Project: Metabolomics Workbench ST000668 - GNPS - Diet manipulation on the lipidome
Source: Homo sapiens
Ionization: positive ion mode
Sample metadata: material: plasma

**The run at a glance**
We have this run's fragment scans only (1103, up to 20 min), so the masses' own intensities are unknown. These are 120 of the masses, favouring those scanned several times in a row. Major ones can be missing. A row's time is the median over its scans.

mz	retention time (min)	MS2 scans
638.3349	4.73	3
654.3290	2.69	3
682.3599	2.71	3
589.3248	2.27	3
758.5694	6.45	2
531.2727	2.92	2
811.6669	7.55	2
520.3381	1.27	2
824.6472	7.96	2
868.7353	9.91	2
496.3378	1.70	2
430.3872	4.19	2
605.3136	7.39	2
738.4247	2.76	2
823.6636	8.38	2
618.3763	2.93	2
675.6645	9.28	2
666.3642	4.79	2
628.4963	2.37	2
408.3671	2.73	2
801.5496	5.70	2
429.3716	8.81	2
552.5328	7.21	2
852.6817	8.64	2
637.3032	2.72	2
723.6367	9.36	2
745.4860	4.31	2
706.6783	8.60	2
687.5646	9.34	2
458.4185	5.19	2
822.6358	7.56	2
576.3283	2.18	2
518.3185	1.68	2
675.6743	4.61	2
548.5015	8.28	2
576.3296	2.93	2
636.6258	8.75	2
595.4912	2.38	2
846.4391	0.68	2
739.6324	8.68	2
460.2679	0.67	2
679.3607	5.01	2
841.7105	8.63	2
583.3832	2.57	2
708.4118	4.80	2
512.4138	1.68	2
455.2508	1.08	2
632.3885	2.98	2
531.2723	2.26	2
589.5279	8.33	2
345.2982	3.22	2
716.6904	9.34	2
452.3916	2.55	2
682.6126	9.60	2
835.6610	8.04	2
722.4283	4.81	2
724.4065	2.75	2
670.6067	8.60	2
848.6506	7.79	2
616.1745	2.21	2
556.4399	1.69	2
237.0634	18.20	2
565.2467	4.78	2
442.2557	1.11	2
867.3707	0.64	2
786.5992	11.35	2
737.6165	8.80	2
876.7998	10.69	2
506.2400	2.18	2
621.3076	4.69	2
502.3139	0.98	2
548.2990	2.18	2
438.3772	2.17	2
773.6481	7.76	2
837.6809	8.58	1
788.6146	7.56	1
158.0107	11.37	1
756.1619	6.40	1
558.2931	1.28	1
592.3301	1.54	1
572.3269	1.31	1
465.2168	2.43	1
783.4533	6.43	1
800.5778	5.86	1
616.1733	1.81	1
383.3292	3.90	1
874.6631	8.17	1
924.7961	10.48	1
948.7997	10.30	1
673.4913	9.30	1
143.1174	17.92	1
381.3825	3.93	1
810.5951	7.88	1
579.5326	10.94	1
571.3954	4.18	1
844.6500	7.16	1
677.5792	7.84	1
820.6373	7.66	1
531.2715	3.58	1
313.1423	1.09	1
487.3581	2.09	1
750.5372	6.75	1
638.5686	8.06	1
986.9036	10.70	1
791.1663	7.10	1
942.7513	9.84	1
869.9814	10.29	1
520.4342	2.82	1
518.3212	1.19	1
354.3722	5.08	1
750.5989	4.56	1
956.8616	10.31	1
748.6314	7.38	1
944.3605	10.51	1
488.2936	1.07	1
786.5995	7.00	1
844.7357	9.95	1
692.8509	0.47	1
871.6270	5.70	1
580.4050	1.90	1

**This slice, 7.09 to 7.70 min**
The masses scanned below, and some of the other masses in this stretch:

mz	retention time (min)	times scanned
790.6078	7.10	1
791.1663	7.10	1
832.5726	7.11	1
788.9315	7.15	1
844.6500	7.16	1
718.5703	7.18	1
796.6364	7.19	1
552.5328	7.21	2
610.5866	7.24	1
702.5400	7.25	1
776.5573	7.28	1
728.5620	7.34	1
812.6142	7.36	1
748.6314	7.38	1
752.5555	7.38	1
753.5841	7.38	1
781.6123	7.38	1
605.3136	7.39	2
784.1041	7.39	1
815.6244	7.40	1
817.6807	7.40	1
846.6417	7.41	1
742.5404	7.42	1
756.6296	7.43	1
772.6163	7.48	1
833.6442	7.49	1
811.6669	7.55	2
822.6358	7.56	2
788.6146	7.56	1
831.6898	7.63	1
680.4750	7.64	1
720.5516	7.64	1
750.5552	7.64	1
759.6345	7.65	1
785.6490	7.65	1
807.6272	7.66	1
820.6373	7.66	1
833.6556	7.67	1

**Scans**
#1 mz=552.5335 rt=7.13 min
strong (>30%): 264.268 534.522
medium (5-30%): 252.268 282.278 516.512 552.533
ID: Cer 18:1;O2/17:0, C35H69NO3, [M+H]+; ceramide by its class-specific fragments. Double-bond positions are not determined.

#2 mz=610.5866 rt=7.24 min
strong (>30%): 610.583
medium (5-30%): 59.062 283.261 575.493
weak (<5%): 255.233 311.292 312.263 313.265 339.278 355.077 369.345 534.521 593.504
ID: Reads as inorganic or metal-containing ion. This scan alone may not settle the call. Confidence 0.78.

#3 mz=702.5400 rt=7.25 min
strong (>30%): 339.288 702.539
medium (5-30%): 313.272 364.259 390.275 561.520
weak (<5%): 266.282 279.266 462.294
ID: The ion is C39H77NO7P+. Confidence 1.00.

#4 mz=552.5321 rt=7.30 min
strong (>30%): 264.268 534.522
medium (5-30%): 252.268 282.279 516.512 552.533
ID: Lipid: Cer 18:1;O2/17:0 (C35H69NO3, [M+H]+).

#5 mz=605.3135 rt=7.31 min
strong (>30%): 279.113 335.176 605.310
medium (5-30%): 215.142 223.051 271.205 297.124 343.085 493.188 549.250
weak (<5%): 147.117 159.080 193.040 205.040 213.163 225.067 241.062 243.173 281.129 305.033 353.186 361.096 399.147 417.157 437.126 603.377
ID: Level 3: C33H50O6P2 | [M+H]+ | Bis (2,4-di-tert-butylphenyl) pentaerythritol diphosphite or isomer | CC(C)(C)c1ccc(OP2OCC3(CO2)COP(Oc2ccc(C(C)(C)C)cc2C(C)(C)C)OC3)c(C(C)(C)C)c1

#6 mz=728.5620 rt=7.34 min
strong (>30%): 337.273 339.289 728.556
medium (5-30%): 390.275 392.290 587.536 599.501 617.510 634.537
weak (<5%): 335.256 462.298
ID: Likely the lipid PE O-36:3 (C41H78NO7P, [M+H]+). Confidence 0.89.

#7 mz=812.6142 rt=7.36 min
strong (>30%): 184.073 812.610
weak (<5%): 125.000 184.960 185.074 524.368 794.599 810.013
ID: PC 38:3, C46H86NO8P, [M+H]+; phosphatidylcholine by its class-specific fragments.

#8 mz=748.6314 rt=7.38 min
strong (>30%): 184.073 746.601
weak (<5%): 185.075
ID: Tentative composition C41H87N3O6P+.

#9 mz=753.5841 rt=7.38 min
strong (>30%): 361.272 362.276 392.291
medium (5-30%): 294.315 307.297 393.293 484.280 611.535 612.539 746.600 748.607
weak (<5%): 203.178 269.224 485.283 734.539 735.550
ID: Likely the lipid SM 36:1;O2 (C41H83N2O6P, [M+Na]+). This ion alone may not settle the call. Confidence 0.75.

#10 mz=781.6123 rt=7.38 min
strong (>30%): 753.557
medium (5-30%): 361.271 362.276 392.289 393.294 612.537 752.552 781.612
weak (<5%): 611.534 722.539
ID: Tentative composition C43H87N2NaO6P+. This scan alone may not settle the call. Much of the strong signal is not assigned to this ion.

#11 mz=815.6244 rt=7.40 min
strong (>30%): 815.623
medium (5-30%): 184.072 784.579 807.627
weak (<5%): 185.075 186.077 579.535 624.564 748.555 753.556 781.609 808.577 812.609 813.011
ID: Tentative composition C45H88N2O8P+.

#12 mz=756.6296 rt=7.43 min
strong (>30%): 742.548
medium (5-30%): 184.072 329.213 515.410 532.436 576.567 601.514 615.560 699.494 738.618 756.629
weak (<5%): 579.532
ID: Precursor loses H2O to 738.618. Tentative composition C44H86NO8+. This scan alone may not settle the call. Much of the strong signal is not assigned to this ion.

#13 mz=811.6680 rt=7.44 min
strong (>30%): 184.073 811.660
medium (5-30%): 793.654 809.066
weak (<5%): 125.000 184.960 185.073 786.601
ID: Lipid: SM 42:3;O2 (C47H91N2O6P, [M+H]+).

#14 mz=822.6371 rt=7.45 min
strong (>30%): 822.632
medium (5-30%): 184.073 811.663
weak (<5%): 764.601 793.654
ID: Level 3: PC O-40:5 | C48H88NO7P | [M+H]+. Sum composition; the individual chains are not resolved.

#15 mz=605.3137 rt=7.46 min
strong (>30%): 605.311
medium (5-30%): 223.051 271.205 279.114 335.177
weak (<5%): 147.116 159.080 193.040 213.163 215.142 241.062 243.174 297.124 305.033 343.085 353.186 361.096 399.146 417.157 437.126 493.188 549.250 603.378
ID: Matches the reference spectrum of Bis (2,4-di-tert-butylphenyl) pentaerythritol diphosphite. Formula C33H50O6P2, ion [M+H]+, structure CC(C)(C)c1ccc(OP2OCC3(CO2)COP(Oc2ccc(C(C)(C)C)cc2C(C)(C)C)OC3)c(C(C)(C)C)c1.

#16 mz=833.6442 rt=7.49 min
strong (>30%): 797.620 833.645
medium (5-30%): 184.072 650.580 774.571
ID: Comes out with scan 13, and the two masses fit one molecule, C47H91N2O6P, as [M+H]+ there and [M+Na]+ here. That would make the ion C47H91N2NaO6P+.

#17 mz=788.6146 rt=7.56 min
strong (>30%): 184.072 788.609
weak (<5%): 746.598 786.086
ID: PC 36:1, C44H86NO8P, [M+H]+; phosphatidylcholine by its class-specific fragments.

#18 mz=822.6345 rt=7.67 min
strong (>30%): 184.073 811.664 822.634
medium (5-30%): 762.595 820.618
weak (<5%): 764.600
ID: The ion is C48H89NO7P+.

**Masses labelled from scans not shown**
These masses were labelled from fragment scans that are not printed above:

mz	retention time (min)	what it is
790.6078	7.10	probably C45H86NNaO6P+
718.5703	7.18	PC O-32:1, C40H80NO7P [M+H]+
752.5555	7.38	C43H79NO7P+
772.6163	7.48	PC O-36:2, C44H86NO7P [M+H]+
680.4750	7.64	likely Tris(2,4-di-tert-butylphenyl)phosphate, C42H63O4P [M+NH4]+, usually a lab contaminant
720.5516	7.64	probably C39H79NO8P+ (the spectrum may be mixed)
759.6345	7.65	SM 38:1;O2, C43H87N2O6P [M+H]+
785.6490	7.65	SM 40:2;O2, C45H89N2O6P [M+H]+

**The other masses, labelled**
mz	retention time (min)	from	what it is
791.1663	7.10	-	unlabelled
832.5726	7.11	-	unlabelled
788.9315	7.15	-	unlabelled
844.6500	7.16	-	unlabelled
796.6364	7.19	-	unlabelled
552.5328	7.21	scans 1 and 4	Cer 18:1;O2/17:0, C35H69NO3 [M+H]+
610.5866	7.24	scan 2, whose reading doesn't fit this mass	unlabelled
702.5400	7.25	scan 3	C39H77NO7P+
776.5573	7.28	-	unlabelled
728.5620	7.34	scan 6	likely PE O-36:3, C41H78NO7P [M+H]+
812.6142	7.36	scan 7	PC 38:3, C46H86NO8P [M+H]+
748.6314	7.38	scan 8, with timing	probably [M+NH4]+ of the molecule that gives 753.5841 (likely SM 36:1;O2)
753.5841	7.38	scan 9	likely SM 36:1;O2, C41H83N2O6P [M+Na]+
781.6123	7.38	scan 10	tentatively C43H87N2NaO6P+ (the spectrum may be mixed)
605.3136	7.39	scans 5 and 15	putatively Bis (2,4-di-tert-butylphenyl) pentaerythritol diphosphite, C33H50O6P2 [M+H]+, usually a lab contaminant
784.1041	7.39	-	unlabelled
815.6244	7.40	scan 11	tentatively C45H88N2O8P+
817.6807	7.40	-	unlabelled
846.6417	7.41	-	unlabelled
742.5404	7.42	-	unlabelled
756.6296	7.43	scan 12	tentatively C44H86NO8+ (the spectrum may be mixed)
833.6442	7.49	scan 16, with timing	probably [M+Na]+ of the molecule that gives 811.6669 (SM 42:3;O2)
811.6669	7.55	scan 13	SM 42:3;O2, C47H91N2O6P [M+H]+
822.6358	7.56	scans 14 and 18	PC O-40:5, C48H88NO7P [M+H]+
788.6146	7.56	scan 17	PC 36:1, C44H86NO8P [M+H]+
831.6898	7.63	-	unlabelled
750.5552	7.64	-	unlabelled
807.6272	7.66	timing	probably [M+Na]+ of the molecule that gives 785.6490 (SM 40:2;O2)
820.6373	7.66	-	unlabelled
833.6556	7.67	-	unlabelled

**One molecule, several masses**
- At 7.38 min, 2 masses probably come from one molecule, likely SM 36:1;O2 (C41H83N2O6P): 753.5841 [M+Na]+ and 748.6314 [M+NH4]+.
- At 7.55 min, 2 masses probably come from one molecule, SM 42:3;O2 (C47H91N2O6P): 811.6669 [M+H]+ and 833.6442 [M+Na]+.
- At 7.65 min, 2 masses probably come from one molecule, SM 40:2;O2 (C45H89N2O6P): 785.6490 [M+H]+ and 807.6272 [M+Na]+.